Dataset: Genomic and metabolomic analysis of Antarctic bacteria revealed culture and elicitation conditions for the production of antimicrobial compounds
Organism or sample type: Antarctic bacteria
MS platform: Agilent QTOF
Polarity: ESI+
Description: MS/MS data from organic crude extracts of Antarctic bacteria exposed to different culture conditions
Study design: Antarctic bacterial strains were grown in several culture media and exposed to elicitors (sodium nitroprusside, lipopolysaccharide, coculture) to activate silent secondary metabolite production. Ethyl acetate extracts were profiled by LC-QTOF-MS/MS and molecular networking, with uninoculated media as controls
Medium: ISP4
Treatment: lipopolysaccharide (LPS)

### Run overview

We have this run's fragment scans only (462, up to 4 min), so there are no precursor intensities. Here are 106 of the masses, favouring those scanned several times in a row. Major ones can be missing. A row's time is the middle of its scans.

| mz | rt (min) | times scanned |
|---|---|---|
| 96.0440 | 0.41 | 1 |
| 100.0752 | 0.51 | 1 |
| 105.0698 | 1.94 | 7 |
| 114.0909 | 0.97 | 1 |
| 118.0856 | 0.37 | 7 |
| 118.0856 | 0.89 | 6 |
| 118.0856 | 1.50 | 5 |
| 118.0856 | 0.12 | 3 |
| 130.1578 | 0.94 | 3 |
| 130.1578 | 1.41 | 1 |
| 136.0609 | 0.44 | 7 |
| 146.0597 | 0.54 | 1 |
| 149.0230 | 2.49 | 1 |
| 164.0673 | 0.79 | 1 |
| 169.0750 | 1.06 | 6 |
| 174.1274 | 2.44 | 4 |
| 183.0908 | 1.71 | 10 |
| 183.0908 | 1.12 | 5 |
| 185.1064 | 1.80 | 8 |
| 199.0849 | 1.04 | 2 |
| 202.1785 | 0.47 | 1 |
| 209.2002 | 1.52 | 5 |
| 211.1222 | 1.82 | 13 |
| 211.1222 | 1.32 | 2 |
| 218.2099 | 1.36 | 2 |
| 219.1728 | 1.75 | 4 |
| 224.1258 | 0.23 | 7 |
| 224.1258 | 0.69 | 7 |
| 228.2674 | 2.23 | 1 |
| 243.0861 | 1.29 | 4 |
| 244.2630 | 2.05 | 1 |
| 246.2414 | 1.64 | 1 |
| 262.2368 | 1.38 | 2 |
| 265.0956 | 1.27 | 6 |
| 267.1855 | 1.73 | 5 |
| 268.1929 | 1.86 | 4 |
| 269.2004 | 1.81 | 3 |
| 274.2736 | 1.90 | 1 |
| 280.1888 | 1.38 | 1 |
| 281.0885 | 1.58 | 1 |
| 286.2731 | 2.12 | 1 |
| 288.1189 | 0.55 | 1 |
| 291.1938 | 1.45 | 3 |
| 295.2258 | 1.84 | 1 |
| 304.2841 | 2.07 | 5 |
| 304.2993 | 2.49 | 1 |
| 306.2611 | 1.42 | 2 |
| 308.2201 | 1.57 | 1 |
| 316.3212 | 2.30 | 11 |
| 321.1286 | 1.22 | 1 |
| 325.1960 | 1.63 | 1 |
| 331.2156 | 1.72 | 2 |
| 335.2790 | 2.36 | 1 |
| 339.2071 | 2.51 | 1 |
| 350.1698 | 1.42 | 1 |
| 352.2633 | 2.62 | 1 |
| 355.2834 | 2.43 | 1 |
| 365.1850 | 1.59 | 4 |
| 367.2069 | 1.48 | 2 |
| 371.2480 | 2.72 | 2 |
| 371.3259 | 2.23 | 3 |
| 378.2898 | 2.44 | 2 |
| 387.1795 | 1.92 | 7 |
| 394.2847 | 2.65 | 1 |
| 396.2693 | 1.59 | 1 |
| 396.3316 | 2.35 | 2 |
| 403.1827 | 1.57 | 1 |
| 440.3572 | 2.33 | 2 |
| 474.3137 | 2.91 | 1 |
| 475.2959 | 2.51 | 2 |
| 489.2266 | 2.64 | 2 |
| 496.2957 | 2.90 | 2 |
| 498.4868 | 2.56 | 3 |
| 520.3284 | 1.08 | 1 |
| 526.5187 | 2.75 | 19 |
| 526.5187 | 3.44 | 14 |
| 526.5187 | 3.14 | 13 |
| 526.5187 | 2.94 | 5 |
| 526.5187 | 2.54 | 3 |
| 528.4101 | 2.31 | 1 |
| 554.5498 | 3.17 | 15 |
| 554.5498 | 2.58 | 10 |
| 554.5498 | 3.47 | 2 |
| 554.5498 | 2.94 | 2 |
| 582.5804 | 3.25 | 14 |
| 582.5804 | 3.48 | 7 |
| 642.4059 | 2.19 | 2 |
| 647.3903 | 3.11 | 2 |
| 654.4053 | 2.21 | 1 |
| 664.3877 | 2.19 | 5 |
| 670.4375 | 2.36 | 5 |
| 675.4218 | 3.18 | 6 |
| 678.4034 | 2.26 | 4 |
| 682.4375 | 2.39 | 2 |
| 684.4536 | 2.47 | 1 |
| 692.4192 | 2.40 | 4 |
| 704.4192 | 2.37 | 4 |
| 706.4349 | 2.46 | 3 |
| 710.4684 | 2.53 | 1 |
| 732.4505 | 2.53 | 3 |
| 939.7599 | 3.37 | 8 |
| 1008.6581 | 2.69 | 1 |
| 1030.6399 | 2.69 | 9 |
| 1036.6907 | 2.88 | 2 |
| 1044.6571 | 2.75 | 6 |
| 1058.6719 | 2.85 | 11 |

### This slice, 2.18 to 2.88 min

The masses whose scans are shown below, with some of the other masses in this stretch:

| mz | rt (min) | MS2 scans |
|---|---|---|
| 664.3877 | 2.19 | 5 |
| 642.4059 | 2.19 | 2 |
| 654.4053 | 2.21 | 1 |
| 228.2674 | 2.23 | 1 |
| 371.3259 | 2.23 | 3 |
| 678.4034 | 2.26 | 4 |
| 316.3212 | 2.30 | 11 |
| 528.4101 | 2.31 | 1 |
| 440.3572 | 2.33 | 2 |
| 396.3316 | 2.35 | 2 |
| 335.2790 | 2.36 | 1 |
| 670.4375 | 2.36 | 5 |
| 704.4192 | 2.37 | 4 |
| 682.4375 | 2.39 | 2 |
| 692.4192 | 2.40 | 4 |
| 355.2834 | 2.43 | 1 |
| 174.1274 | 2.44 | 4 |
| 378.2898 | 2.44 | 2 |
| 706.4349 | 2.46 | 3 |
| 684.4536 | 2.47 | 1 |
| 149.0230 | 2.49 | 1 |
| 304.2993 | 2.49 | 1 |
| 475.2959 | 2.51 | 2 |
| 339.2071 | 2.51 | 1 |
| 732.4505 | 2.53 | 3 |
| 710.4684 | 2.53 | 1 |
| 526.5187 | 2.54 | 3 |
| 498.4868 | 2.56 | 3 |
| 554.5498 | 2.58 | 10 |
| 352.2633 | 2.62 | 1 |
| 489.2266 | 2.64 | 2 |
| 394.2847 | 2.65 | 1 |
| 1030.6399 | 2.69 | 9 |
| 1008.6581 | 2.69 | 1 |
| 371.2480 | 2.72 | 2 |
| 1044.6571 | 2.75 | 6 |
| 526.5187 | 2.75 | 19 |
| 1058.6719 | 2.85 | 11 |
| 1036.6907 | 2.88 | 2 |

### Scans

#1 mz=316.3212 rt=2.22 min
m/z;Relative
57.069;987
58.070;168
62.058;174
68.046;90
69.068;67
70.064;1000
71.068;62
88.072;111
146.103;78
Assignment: Ion formula C19H42NO2+; adduct and structure open. A better scan would help confirm this. Confidence 0.97.
Assigned peaks: 57.069 = C4H9+

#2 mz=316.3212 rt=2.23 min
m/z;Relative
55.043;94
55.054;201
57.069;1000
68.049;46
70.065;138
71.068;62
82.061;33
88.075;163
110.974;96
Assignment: [M+H]+ of C19H41NO2; a weak lead is 2-[2-hydroxyethyl(pentadecyl)amino]ethanol, CCCCCCCCCCCCCCCN(CCO)CCO or something close to it. Confidence 0.54. Class: Organonitrogen compounds.
Assigned peaks: 55.054 = C4H7+; 57.069 = C4H9+; 68.049 = C4H6N+; 70.065 = C4H8N+; 88.075 = C4H10NO+

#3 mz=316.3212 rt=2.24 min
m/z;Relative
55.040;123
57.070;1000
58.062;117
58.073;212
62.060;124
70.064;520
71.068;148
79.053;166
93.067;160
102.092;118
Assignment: Ion formula probably C19H42NO2+. Confidence 0.84.
Assigned peaks: 57.070 = C4H9+; 79.053 = C6H7+

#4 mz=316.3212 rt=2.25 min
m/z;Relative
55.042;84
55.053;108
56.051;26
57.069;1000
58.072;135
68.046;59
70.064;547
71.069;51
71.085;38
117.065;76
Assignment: [M+H]+ of C19H41NO2; a weak lead is 2-[2-hydroxyethyl(pentadecyl)amino]ethanol, CCCCCCCCCCCCCCCN(CCO)CCO or something close to it. Confidence 0.56. Class: Organonitrogen compounds.
Assigned peaks: 55.053 = C4H7+; 57.069 = C4H9+; 70.064 = C4H8N+

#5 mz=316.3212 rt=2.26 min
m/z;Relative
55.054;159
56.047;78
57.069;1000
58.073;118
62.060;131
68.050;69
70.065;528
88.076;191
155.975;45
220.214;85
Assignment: [M+H]+ of C19H41NO2; a weak lead is 2-[2-hydroxyethyl(pentadecyl)amino]ethanol, CCCCCCCCCCCCCCCN(CCO)CCO or something close to it. Confidence 0.54. Class: Organonitrogen compounds.
Assigned peaks: 55.054 = C4H7+; 57.069 = C4H9+; 62.060 = C2H8NO+; 68.050 = C4H6N+; 70.065 = C4H8N+; 88.076 = C4H10NO+

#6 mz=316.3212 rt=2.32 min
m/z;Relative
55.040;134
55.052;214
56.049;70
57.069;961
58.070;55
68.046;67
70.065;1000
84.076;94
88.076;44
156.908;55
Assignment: [M+H]+ of C19H41NO2; a weak lead is 2-[2-hydroxyethyl(pentadecyl)amino]ethanol, CCCCCCCCCCCCCCCN(CCO)CCO or something close to it. Confidence 0.56. Class: Organonitrogen compounds.
Assigned peaks: 56.049 = C3H6N+; 57.069 = C4H9+; 70.065 = C4H8N+; 88.076 = C4H10NO+

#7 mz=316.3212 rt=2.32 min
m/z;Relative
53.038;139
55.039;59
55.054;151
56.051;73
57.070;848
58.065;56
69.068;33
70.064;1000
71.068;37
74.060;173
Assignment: [M+H]+ of C19H41NO2; a weak lead is 2-[2-hydroxyethyl(pentadecyl)amino]ethanol, CCCCCCCCCCCCCCCN(CCO)CCO or something close to it. Confidence 0.54. Class: Organonitrogen compounds.
Assigned peaks: 53.038 = C4H5+; 55.054 = C4H7+; 56.051 = C3H6N+; 57.070 = C4H9+; 58.065 = C3H8N+; 70.064 = C4H8N+; 74.060 = C3H8NO+

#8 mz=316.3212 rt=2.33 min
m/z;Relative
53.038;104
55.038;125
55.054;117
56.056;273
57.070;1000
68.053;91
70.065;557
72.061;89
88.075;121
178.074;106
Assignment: [M+H]+ of C19H41NO2; a weak lead is 2-[2-hydroxyethyl(pentadecyl)amino]ethanol, CCCCCCCCCCCCCCCN(CCO)CCO or something close to it. Confidence 0.53. Class: Organonitrogen compounds.
Assigned peaks: 53.038 = C4H5+; 55.054 = C4H7+; 57.070 = C4H9+; 70.065 = C4H8N+; 88.075 = C4H10NO+

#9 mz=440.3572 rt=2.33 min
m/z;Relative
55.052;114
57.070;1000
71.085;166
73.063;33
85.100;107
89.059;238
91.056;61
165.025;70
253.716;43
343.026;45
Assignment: Likely formula C22H46O7 ([M+NH4]+, ion C22H50NO7+). Confidence 0.83. Class: Organooxygen compounds.
Structure candidates for C22H46O7 [M+NH4]+, most likely first: CCCCCCCCCCOCCOCCOCCOCCOCCOCCO 0.50; other 0.50
Assigned peaks: 57.070 = C4H9+; 71.085 = C5H11+; 85.100 = C6H13+; 89.059 = C4H9O2+

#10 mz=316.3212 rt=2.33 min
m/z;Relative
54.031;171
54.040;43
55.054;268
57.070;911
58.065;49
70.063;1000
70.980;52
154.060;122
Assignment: Ion formula C19H42NO2+; adduct and structure open. A better scan would help confirm this. Some main peaks are unassigned, so the spectrum may be mixed.

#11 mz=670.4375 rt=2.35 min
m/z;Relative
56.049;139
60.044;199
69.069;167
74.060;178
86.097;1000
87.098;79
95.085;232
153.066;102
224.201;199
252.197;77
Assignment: Ion formula C33H60N5O9+; adduct and structure open. A better scan would help confirm this. Confidence 0.95.
Assigned peaks: 56.049 = C3H6N+; 60.044 = C2H6NO+; 69.069 = C5H9+; 74.060 = C3H8NO+; 86.097 = C5H12N+; 95.085 = C7H11+; 153.066 = C7H9N2O2+; 224.201 = C14H26NO+; 252.197 = C15H26NO2+

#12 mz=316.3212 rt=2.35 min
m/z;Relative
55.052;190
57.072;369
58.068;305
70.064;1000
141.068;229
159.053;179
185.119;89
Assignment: Ion formula C19H42NO2+; adduct and structure open. A better scan would help confirm this. Some main peaks are unassigned, so the spectrum may be mixed.

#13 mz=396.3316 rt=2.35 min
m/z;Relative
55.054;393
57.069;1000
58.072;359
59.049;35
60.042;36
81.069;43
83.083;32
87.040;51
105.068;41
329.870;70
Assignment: Ion formula probably C20H46NO6+. Confidence 0.54.
Structure candidates for C20H42O6 [M+NH4]+, most likely first: CCCCCCOCCOCCOCCOCCOCCOCCCC 0.06; 2-[2-[2-[2-(2-decoxyethoxy)ethoxy]ethoxy]ethoxy]ethanol, CCCCCCCCCCOCCOCCOCCOCCOCCO 0.05; CCCCC(CC)COCCOCCOCCOCCOCCOCC (in silico) 0.05; CCCCCCCCOCCOCCOCCOCCOCCOCC 0.03; other 0.81
Assigned peaks: 55.054 = C4H7+; 57.069 = C4H9+; 81.069 = C6H9+

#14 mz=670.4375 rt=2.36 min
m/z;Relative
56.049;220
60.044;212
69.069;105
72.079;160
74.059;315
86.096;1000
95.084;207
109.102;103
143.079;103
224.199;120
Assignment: Ion formula C33H60N5O9+; adduct and structure open. A better scan would help confirm this. Confidence 0.95.
Assigned peaks: 56.049 = C3H6N+; 60.044 = C2H6NO+; 69.069 = C5H9+; 72.079 = C4H10N+; 74.059 = C3H8NO+; 86.096 = C5H12N+; 95.084 = C7H11+; 109.102 = C8H13+

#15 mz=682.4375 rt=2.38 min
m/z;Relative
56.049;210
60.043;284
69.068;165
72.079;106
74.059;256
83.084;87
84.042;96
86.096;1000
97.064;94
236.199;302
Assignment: Ion formula probably C34H60N5O9+. Confidence 0.56.
Structure candidates for C34H59N5O9 [M+H]+, most likely first: CCCCCCC=CCCCC(=O)NC1C(=O)NC(CO)C(=O)NC(CO)C(=O)NC(C(C)CC)C(=O)NC(C(C)CC)C(=O)OC1C (in silico) 0.09; Stephensiolide H, CCCCCCCC=CCCCC(=O)NC1C(=O)NC(CO)C(=O)NC(CO)C(=O)NC(C(C)C)C(=O)NC(C(C)CC)C(=O)OC1C 0.03; other 0.88
Assigned peaks: 56.049 = C3H6N+; 69.068 = C5H9+; 72.079 = C4H10N+; 74.059 = C3H8NO+; 83.084 = C6H11+; 86.096 = C5H12N+; 97.064 = C6H9O+; 236.199 = C15H26NO+

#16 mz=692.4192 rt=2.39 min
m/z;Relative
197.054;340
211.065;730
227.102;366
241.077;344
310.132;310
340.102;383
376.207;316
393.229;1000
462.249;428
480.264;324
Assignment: Likely formula C33H59N5O9 ([M+Na]+, ion C33H59N5NaO9+). A better scan would help confirm this. Confidence 0.85.
Structure candidates for C33H59N5O9 [M+Na]+, most likely first: Stephensiolide I, CCCCCCCCCCCC(=O)NC1C(=O)NC(CO)C(=O)NC(CO)C(=O)NC(C(C)C)C(=O)NC(C(C)CC)C(=O)OC1C 0.11; other 0.89
Assigned peaks: 211.065 = C4H11N4O6+

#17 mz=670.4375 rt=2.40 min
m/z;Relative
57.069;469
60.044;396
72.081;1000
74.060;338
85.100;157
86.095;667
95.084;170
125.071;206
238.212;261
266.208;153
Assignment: Elutes with scan 16, and together they fit one molecule, C33H59N5O9, as [M+Na]+ there and [M+H]+ here. [M+H]+ of C33H59N5O9; a weak lead is Stephensiolide I, CCCCCCCCCCCC(=O)NC1C(=O)NC(CO)C(=O)NC(CO)C(=O)NC(C(C)C)C(=O)NC(C(C)CC)C(=O)OC1C or something close to it. Confidence 0.50. Class: Peptidomimetics.
Structure candidates for C33H59N5O9 [M+H]+, most likely first: Stephensiolide I, CCCCCCCCCCCC(=O)NC1C(=O)NC(CO)C(=O)NC(CO)C(=O)NC(C(C)C)C(=O)NC(C(C)CC)C(=O)OC1C 0.37; other 0.63
Assigned peaks: 57.069 = C4H9+; 60.044 = C2H6NO+; 72.081 = C4H10N+; 74.060 = C3H8NO+; 85.100 = C6H13+; 86.095 = C5H12N+; 95.084 = C7H11+; 125.071 = C6H9N2O+

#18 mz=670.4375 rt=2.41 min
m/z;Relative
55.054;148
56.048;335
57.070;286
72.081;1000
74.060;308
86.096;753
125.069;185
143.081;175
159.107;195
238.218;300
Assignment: Elutes with scan 16, and the two masses fit one molecule, C33H59N5O9, as [M+Na]+ there and [M+H]+ here. So this ion is probably C33H60N5O9+.
Assigned peaks: 55.054 = C4H7+; 56.048 = C3H6N+; 57.070 = C4H9+; 72.081 = C4H10N+; 74.060 = C3H8NO+; 86.096 = C5H12N+; 143.081 = C6H11N2O2+; 238.218 = C15H28NO+

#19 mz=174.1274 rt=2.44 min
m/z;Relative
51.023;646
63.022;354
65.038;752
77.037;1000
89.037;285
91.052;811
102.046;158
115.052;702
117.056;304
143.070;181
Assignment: [M+H]+ of C12H15N; best candidate, uncertain: 2,2,4-Trimethyl-1,2-dihydroquinoline, CC1=CC(C)(C)Nc2ccccc21. Confidence 0.55.
Structure candidates for C12H15N [M+H]+, most likely first: 2,2,4-Trimethyl-1,2-dihydroquinoline, CC1=CC(C)(C)Nc2ccccc21 0.55; other 0.45
Assigned peaks: 51.023 = C4H3+; 63.022 = C5H3+; 65.038 = C5H5+; 77.037 = C6H5+; 89.037 = C7H5+; 91.052 = C7H7+

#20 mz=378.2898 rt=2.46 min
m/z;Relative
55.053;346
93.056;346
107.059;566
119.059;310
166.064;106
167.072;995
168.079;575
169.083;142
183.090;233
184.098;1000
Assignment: Candidate ion formulas, none certain: C25H36N3+ 0.41. By mass alone: 55.053 C4H7+.

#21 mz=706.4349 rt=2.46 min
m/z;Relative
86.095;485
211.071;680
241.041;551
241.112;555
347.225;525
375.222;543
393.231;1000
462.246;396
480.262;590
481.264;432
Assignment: Likely formula C34H61N5O9 ([M+Na]+, ion C34H61N5NaO9+). Another ion of the same compound would help confirm this. Confidence 0.88.
Assigned peaks: 86.095 = C5H12N+; 241.112 = C6H17N4O6+

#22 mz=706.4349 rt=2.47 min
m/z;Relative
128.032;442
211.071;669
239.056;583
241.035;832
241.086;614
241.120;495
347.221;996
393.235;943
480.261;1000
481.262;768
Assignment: Likely formula C34H61N5O9 ([M+Na]+, ion C34H61N5NaO9+). Another ion of the same compound would help confirm this. Confidence 0.88.
Assigned peaks: 128.032 = C3H7NNaO3+; 241.086 = C15H13O3+

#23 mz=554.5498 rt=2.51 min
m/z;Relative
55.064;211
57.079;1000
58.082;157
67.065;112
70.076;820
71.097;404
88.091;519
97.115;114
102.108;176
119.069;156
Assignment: Ion formula probably C35H72NO3+. A better scan would help confirm this. Some main peaks are unassigned, so the spectrum may be mixed.

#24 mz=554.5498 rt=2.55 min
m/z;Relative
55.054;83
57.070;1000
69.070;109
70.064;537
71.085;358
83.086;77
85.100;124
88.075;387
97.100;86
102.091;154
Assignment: Ion formula probably C35H72NO3+. Confidence 0.88.
Assigned peaks: 55.054 = C4H7+; 57.070 = C4H9+; 69.070 = C5H9+; 71.085 = C5H11+; 83.086 = C6H11+; 85.100 = C6H13+; 97.100 = C7H13+

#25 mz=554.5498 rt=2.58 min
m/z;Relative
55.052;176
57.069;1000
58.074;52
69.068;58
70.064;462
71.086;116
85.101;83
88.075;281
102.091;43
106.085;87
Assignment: Ion formula probably C35H72NO3+. Confidence 0.88.
Assigned peaks: 55.052 = C4H7+; 57.069 = C4H9+; 71.086 = C5H11+; 85.101 = C6H13+

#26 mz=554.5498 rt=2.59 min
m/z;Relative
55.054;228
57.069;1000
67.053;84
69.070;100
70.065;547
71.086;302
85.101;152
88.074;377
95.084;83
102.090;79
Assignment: Ion formula probably C35H72NO3+. Confidence 0.88.
Assigned peaks: 55.054 = C4H7+; 57.069 = C4H9+; 67.053 = C5H7+; 69.070 = C5H9+; 71.086 = C5H11+; 85.101 = C6H13+; 95.084 = C7H11+

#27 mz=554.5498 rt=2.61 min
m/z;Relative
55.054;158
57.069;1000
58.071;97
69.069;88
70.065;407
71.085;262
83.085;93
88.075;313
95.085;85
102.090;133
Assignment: Ion formula probably C35H72NO3+. Confidence 0.88.
Assigned peaks: 55.054 = C4H7+; 57.069 = C4H9+; 69.069 = C5H9+; 71.085 = C5H11+; 83.085 = C6H11+; 95.085 = C7H11+

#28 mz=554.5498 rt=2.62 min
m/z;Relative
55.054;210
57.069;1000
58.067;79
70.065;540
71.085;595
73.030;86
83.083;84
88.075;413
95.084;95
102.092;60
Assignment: Ion formula probably C35H72NO3+. Confidence 0.88.
Assigned peaks: 55.054 = C4H7+; 57.069 = C4H9+; 71.085 = C5H11+; 95.084 = C7H11+

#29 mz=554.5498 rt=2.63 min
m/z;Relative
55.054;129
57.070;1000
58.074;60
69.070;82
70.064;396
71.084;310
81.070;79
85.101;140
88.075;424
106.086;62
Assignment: Ion formula probably C35H72NO3+. Confidence 0.88.
Assigned peaks: 55.054 = C4H7+; 57.070 = C4H9+; 69.070 = C5H9+; 71.084 = C5H11+; 81.070 = C6H9+; 85.101 = C6H13+

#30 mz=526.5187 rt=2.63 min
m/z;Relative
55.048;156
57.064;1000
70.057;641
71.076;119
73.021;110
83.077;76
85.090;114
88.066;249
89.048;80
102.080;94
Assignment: Ion formula C33H68NO3+; adduct and structure open. A better scan would help confirm this. Some main peaks are unassigned, so the spectrum may be mixed.

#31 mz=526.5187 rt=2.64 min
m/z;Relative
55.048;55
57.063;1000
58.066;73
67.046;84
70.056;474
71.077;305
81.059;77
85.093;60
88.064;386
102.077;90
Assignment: Ion formula C33H68NO3+; adduct and structure open. A better scan would help confirm this. Some main peaks are unassigned, so the spectrum may be mixed.

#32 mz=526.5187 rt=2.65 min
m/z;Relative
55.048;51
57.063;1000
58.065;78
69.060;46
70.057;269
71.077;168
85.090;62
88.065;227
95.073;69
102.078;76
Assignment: Ion formula C33H68NO3+; adduct and structure open. A better scan would help confirm this. Some main peaks are unassigned, so the spectrum may be mixed.

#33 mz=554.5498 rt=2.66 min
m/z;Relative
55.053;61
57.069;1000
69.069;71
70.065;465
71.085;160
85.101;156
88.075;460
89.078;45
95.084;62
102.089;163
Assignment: Ion formula probably C35H72NO3+. Confidence 0.88.
Assigned peaks: 55.053 = C4H7+; 57.069 = C4H9+; 69.069 = C5H9+; 71.085 = C5H11+; 85.101 = C6H13+; 95.084 = C7H11+

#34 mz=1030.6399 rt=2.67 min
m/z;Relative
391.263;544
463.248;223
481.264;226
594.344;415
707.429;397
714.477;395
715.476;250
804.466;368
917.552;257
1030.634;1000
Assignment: [M+Na]+ of C51H89N7O13; a weak lead is Digyalipopeptide A, CC(C)CCCCCCCCCC1CC(=O)NC(CCC(=O)O)C(=O)NC(C(C)C)C(=O)NC(CC(=O)O)C(=O)NC(CC(C)C)C(=O)NC(C(C)C)C(=O)NC(CC(C)C)C(=O)NC(C(C)C)C(=O)O1 or something close to it. Confidence 0.51.

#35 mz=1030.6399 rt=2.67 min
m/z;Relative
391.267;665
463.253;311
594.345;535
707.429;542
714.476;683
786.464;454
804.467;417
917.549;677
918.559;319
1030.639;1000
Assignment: [M+Na]+ of C51H89N7O13; a weak lead is Digyalipopeptide A, CC(C)CCCCCCCCCC1CC(=O)NC(CCC(=O)O)C(=O)NC(C(C)C)C(=O)NC(CC(=O)O)C(=O)NC(CC(C)C)C(=O)NC(C(C)C)C(=O)NC(CC(C)C)C(=O)NC(C(C)C)C(=O)O1 or something close to it. Confidence 0.52.

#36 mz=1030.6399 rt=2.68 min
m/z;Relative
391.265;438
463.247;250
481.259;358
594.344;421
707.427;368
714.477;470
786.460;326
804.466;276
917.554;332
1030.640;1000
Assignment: Likely formula C51H89N7O13 ([M+Na]+, ion C51H89N7NaO13+). Confidence 0.94.
Structure candidates for C51H89N7O13 [M+Na]+, most likely first: Surfactin A, CC(C)CCCCCCCC1CC(=O)NC(CCC(=O)O)C(=O)NC(CC(C)C)C(=O)NC(CC(C)C)C(=O)NC(C(C)C)C(=O)NC(CC(=O)O)C(=O)NC(CC(C)C)C(=O)NC(CC(C)C)C(=O)O1 0.17; CCC(C)C1NC(=O)C(CC(C)C)NC(=O)C(CC(=O)O)NC(=O)C(C(C)C)NC(=O)C(CC(C)C)NC(=O)C(CC(C)C)NC(=O)C(CCC(=O)O)NC(=O)CC(CCCCCCCC(C)C)OC1=O 0.08; CCC(C)CCCCCCC1CC(=O)NC(CCC(=O)O)C(=O)NC(CC(C)C)C(=O)NC(CC(C)C)C(=O)NC(C(C)C)C(=O)NC(CC(=O)O)C(=O)NC(CC(C)C)C(=O)NC(CC(C)C)C(=O)O1 0.08; CCC(C)CCCCCCC1CC(=O)NC(CCC(=O)O)C(=O)NC(CC(C)C)C(=O)NC(CC(C)C)C(=O)NC(C(C)C)C(=O)NC(CC(=O)O)C(=O)NC(CC(C)C)C(=O)NC(C(C)CC)C(=O)O1 0.06; Gageostatin C, CCC(C)CC(C)CCCC=CC(=O)NC(CCC(=O)O)C(=O)NC(CC(C)C)C(=O)NC(CC(C)C)C(=O)NC(C(=O)NC(CC(=O)O)C(=O)NC(CC(C)C)C(=O)NC(CC(C)C)C(=O)O)C(C)C 0.03; other 0.58

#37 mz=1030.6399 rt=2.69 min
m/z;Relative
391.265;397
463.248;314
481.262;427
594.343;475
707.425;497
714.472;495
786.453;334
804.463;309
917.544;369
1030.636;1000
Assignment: Likely formula C51H89N7O13 ([M+Na]+, ion C51H89N7NaO13+). Confidence 0.91.
Structure candidates for C51H89N7O13 [M+Na]+, most likely first: Surfactin A, CC(C)CCCCCCCC1CC(=O)NC(CCC(=O)O)C(=O)NC(CC(C)C)C(=O)NC(CC(C)C)C(=O)NC(C(C)C)C(=O)NC(CC(=O)O)C(=O)NC(CC(C)C)C(=O)NC(CC(C)C)C(=O)O1 0.04; CCC(C)C1NC(=O)C(CC(C)C)NC(=O)C(CC(=O)O)NC(=O)C(C(C)C)NC(=O)C(CC(C)C)NC(=O)C(CC(C)C)NC(=O)C(CCC(=O)O)NC(=O)CC(CCCCCCCC(C)C)OC1=O 0.04; Gageostatin C, CCC(C)CC(C)CCCC=CC(=O)NC(CCC(=O)O)C(=O)NC(CC(C)C)C(=O)NC(CC(C)C)C(=O)NC(C(=O)NC(CC(=O)O)C(=O)NC(CC(C)C)C(=O)NC(CC(C)C)C(=O)O)C(C)C 0.03; other 0.89

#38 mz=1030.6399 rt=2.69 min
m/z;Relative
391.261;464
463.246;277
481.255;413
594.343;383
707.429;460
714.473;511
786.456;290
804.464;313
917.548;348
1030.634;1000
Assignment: Likely formula C51H89N7O13 ([M+Na]+, ion C51H89N7NaO13+). Confidence 0.91.
Structure candidates for C51H89N7O13 [M+Na]+, most likely first: Surfactin A, CC(C)CCCCCCCC1CC(=O)NC(CCC(=O)O)C(=O)NC(CC(C)C)C(=O)NC(CC(C)C)C(=O)NC(C(C)C)C(=O)NC(CC(=O)O)C(=O)NC(CC(C)C)C(=O)NC(CC(C)C)C(=O)O1 0.04; CCC(C)C1NC(=O)C(CC(C)C)NC(=O)C(CC(=O)O)NC(=O)C(C(C)C)NC(=O)C(CC(C)C)NC(=O)C(CC(C)C)NC(=O)C(CCC(=O)O)NC(=O)CC(CCCCCCCC(C)C)OC1=O 0.04; Gageostatin C, CCC(C)CC(C)CCCC=CC(=O)NC(CCC(=O)O)C(=O)NC(CC(C)C)C(=O)NC(CC(C)C)C(=O)NC(C(=O)NC(CC(=O)O)C(=O)NC(CC(C)C)C(=O)NC(CC(C)C)C(=O)O)C(C)C 0.03; other 0.89

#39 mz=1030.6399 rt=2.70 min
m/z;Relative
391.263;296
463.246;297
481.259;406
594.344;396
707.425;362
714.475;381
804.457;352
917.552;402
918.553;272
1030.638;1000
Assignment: [M+Na]+ of C51H89N7O13; a weak lead is Digyalipopeptide A, CC(C)CCCCCCCCCC1CC(=O)NC(CCC(=O)O)C(=O)NC(C(C)C)C(=O)NC(CC(=O)O)C(=O)NC(CC(C)C)C(=O)NC(C(C)C)C(=O)NC(CC(C)C)C(=O)NC(C(C)C)C(=O)O1 or something close to it. Confidence 0.52.

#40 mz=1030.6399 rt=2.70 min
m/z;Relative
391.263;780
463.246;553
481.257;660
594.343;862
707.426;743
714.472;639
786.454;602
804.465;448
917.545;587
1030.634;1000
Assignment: [M+Na]+ of C51H89N7O13; a weak lead is Digyalipopeptide A, CC(C)CCCCCCCCCC1CC(=O)NC(CCC(=O)O)C(=O)NC(C(C)C)C(=O)NC(CC(=O)O)C(=O)NC(CC(C)C)C(=O)NC(C(C)C)C(=O)NC(CC(C)C)C(=O)NC(C(C)C)C(=O)O1 or something close to it. Confidence 0.51.

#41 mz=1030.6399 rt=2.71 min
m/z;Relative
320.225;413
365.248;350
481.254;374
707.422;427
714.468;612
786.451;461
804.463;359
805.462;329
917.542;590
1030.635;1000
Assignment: Likely formula C51H89N7O13 ([M+Na]+, ion C51H89N7NaO13+). Confidence 0.72. Class: Peptidomimetics.
Structure candidates for C51H89N7O13 [M+Na]+, most likely first: Surfactin A, CC(C)CCCCCCCC1CC(=O)NC(CCC(=O)O)C(=O)NC(CC(C)C)C(=O)NC(CC(C)C)C(=O)NC(C(C)C)C(=O)NC(CC(=O)O)C(=O)NC(CC(C)C)C(=O)NC(CC(C)C)C(=O)O1 0.10; CC(C)CCCCCCCCC1CC(=O)NC(CCC(=O)O)C(=O)NC(CC(C)C)C(=O)NC(CC(C)C)C(=O)NC(C(C)C)C(=O)NC(CC(=O)O)C(=O)NC(CC(C)C)C(=O)NC(C(C)C)C(=O)O1 0.03; CCC(C)CCCCCCCC1CC(=O)NC(CCC(=O)O)C(=O)NC(CC(C)C)C(=O)NC(CC(C)C)C(=O)NC(C(C)C)C(=O)NC(CC(=O)O)C(=O)NC(CC(C)C)C(=O)NC(C(C)C)C(=O)O1 0.03; other 0.84
Assigned peaks: 320.225 = C13H30N5O4+; 1030.635 = C51H89N7NaO13+ precursor

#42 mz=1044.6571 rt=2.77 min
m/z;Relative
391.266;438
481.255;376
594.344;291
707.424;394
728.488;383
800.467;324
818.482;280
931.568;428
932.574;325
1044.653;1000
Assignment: Likely Surfactin B, CC(C)CCCCCCCCC1CC(=O)NC(CCC(=O)O)C(=O)NC(CC(C)C)C(=O)NC(CC(C)C)C(=O)NC(C(C)C)C(=O)NC(CC(=O)O)C(=O)NC(CC(C)C)C(=O)NC(CC(C)C)C(=O)O1 or a close isomer (C52H91N7O13, [M+Na]+). Confidence 0.76. Class: Peptidomimetics. A better scan would help confirm this.
Structure candidates for C52H91N7O13 [M+Na]+, most likely first: Surfactin B, CC(C)CCCCCCCCC1CC(=O)NC(CCC(=O)O)C(=O)NC(CC(C)C)C(=O)NC(CC(C)C)C(=O)NC(C(C)C)C(=O)NC(CC(=O)O)C(=O)NC(CC(C)C)C(=O)NC(CC(C)C)C(=O)O1 0.14; CCC(C)CCCCCCCC1CC(=O)NC(CCC(=O)O)C(=O)NC(CC(C)C)C(=O)NC(CC(C)C)C(=O)NC(C(C)C)C(=O)NC(CC(=O)O)C(=O)NC(CC(C)C)C(=O)NC(CC(C)C)C(=O)O1 0.06; CCC(C)C1NC(=O)C(CC(C)C)NC(=O)C(CC(=O)O)NC(=O)C(C(C)C)NC(=O)C(CC(C)C)NC(=O)C(CC(C)C)NC(=O)C(CCC(=O)O)NC(=O)CC(CCCCCCCCC(C)C)OC1=O 0.06; Surfactin, CCCCCCCCCCCC1CC(=O)NC(CCC(=O)O)C(=O)NC(CC(C)C)C(=O)NC(CC(C)C)C(=O)NC(C(C)C)C(=O)NC(CC(=O)O)C(=O)NC(CC(C)C)C(=O)NC(CC(C)C)C(=O)O1 0.05; other 0.69

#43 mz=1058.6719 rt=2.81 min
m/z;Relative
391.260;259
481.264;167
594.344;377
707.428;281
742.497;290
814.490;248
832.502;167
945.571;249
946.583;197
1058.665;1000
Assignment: [M+Na]+ of C53H93N7O13; a weak lead is CC(C)CCCCCCCCCCC1OC(=O)C(CC(C)C)NC(=O)C(CC(C)C)NC(=O)C(CC(=O)O)NC(=O)C(C(C)C)NC(=O)C(CC(C)C)NC(=O)C(CC(C)C)NC(=O)C(CCC(=O)O)NC1=O or something close to it. Confidence 0.50. Class: Peptidomimetics.

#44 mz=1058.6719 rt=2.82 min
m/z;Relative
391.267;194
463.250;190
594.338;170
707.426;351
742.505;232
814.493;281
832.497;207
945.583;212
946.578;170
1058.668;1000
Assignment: [M+Na]+ of C53H93N7O13; a weak lead is CC(C)CCCCCCCCCCC1OC(=O)C(CC(C)C)NC(=O)C(CC(C)C)NC(=O)C(CC(=O)O)NC(=O)C(C(C)C)NC(=O)C(CC(C)C)NC(=O)C(CC(C)C)NC(=O)C(CCC(=O)O)NC1=O or something close to it. Confidence 0.50. Class: Peptidomimetics.

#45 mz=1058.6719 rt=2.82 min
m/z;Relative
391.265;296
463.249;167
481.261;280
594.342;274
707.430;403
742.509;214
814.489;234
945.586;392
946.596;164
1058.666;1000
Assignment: [M+Na]+ of C53H93N7O13; a weak lead is CC(C)CCCCCCCCCCC1OC(=O)C(CC(C)C)NC(=O)C(CC(C)C)NC(=O)C(CC(=O)O)NC(=O)C(C(C)C)NC(=O)C(CC(C)C)NC(=O)C(CC(C)C)NC(=O)C(CCC(=O)O)NC1=O or something close to it. Confidence 0.50. Class: Peptidomimetics.

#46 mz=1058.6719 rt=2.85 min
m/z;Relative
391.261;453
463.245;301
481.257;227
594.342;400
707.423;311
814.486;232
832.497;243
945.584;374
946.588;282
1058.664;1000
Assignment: [M+Na]+ of C53H93N7O13; a weak lead is CC(C)CCCCCCCCCCC1OC(=O)C(CC(C)C)NC(=O)C(CC(C)C)NC(=O)C(CC(=O)O)NC(=O)C(C(C)C)NC(=O)C(CC(C)C)NC(=O)C(CC(C)C)NC(=O)C(CCC(=O)O)NC1=O or something close to it. Confidence 0.50. Class: Peptidomimetics.

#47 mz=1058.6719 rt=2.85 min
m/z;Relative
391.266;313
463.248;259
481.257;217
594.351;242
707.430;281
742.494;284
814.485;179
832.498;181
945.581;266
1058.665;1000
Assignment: [M+Na]+ of C53H93N7O13; a weak lead is CC(C)CCCCCCCCCCC1OC(=O)C(CC(C)C)NC(=O)C(CC(C)C)NC(=O)C(CC(=O)O)NC(=O)C(C(C)C)NC(=O)C(CC(C)C)NC(=O)C(CC(C)C)NC(=O)C(CCC(=O)O)NC1=O or something close to it. Confidence 0.50. Class: Peptidomimetics.

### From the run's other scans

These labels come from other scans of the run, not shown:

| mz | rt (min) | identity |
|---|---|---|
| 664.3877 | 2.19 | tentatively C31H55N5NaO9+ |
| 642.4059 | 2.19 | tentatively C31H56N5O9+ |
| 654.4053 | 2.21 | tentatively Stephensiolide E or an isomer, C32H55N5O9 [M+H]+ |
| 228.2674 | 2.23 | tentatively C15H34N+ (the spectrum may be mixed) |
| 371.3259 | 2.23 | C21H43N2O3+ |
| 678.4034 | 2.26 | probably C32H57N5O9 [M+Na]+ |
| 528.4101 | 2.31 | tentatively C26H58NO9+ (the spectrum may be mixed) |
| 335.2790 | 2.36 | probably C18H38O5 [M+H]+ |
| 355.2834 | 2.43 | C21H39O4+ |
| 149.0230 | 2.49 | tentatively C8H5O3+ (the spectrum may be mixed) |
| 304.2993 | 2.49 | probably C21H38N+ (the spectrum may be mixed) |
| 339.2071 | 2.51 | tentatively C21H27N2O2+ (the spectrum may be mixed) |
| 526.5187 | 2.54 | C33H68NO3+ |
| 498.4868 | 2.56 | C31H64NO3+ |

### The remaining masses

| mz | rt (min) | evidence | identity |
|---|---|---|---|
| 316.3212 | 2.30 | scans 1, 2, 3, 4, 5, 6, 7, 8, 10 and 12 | tentatively 2-[2-hydroxyethyl(pentadecyl)amino]ethanol or an isomer, C19H41NO2 [M+H]+, usually a lab contaminant |
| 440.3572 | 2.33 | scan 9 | probably C22H46O7 [M+NH4]+ |
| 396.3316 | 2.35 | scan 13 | tentatively C20H46NO6+ |
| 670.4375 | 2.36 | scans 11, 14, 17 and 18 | tentatively Stephensiolide I or an isomer, C33H59N5O9 [M+H]+ |
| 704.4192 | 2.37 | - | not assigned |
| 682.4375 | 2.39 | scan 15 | tentatively C34H60N5O9+ |
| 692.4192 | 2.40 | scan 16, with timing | probably [M+Na]+ of the molecule that gives 670.4375 (tentatively Stephensiolide I or an isomer) |
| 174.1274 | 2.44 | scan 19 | tentatively 2,2,4-Trimethyl-1,2-dihydroquinoline, C12H15N [M+H]+, usually a lab contaminant |
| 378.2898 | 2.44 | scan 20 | not assigned |
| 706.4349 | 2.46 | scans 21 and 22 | probably C34H61N5O9 [M+Na]+ |
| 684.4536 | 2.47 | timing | probably [M+H]+ of the molecule that gives 706.4349 (C34H61N5O9) |
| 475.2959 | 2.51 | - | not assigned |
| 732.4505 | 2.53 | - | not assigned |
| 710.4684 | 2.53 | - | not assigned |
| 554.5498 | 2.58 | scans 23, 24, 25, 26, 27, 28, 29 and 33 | tentatively C35H72NO3+ (the spectrum may be mixed) |
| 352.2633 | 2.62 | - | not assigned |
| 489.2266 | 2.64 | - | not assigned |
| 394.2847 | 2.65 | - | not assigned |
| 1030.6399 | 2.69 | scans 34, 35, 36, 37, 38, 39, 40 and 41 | tentatively Digyalipopeptide A or an isomer, C51H89N7O13 [M+Na]+ |
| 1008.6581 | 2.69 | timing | probably [M+H]+ of the molecule that gives 1030.6399 (tentatively Digyalipopeptide A or an isomer) |
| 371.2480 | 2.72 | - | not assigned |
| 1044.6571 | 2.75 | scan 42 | likely Surfactin B or an isomer, C52H91N7O13 [M+Na]+ |
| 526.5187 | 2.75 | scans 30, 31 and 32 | probably C33H68NO3+ (the spectrum may be mixed) |
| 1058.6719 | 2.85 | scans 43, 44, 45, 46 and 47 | tentatively CC(C)CCCCCCCCCCC1OC(=O)C(CC(C)C)NC(=O)C(CC(C)C)NC(=O)C(CC(=O)O)NC(=O)C(C(C)C)NC(=O)C(CC(C)C)NC(=O)C(CC(C)C)NC(=O)C(CCC(=O)O)NC1=O or an isomer, C53H93N7O13 [M+Na]+ |
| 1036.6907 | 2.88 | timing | probably [M+H]+ of the molecule that gives 1058.6719 (C53H93N7O13) |

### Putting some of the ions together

- At 2.36 min, 2 masses probably come from one molecule, tentatively Stephensiolide I or an isomer (C33H59N5O9): 670.4375 [M+H]+ and 692.4192 [M+Na]+.
- At 2.46 min, 2 masses probably come from one molecule, C34H61N5O9: 706.4349 [M+Na]+ and 684.4536 [M+H]+.
- At 2.69 min, 2 masses probably come from one molecule, tentatively Digyalipopeptide A or an isomer (C51H89N7O13): 1030.6399 [M+Na]+ and 1008.6581 [M+H]+.
- At 2.85 min, 2 masses probably come from one molecule, tentatively CC(C)CCCCCCCCCCC1OC(=O)C(CC(C)C)NC(=O)C(CC(C)C)NC(=O)C(CC(=O)O)NC(=O)C(C(C)C)NC(=O)C(CC(C)C)NC(=O)C(CC(C)C)NC(=O)C(CCC(=O)O)NC1=O or an isomer (C53H93N7O13): 1058.6719 [M+Na]+ and 1036.6907 [M+H]+.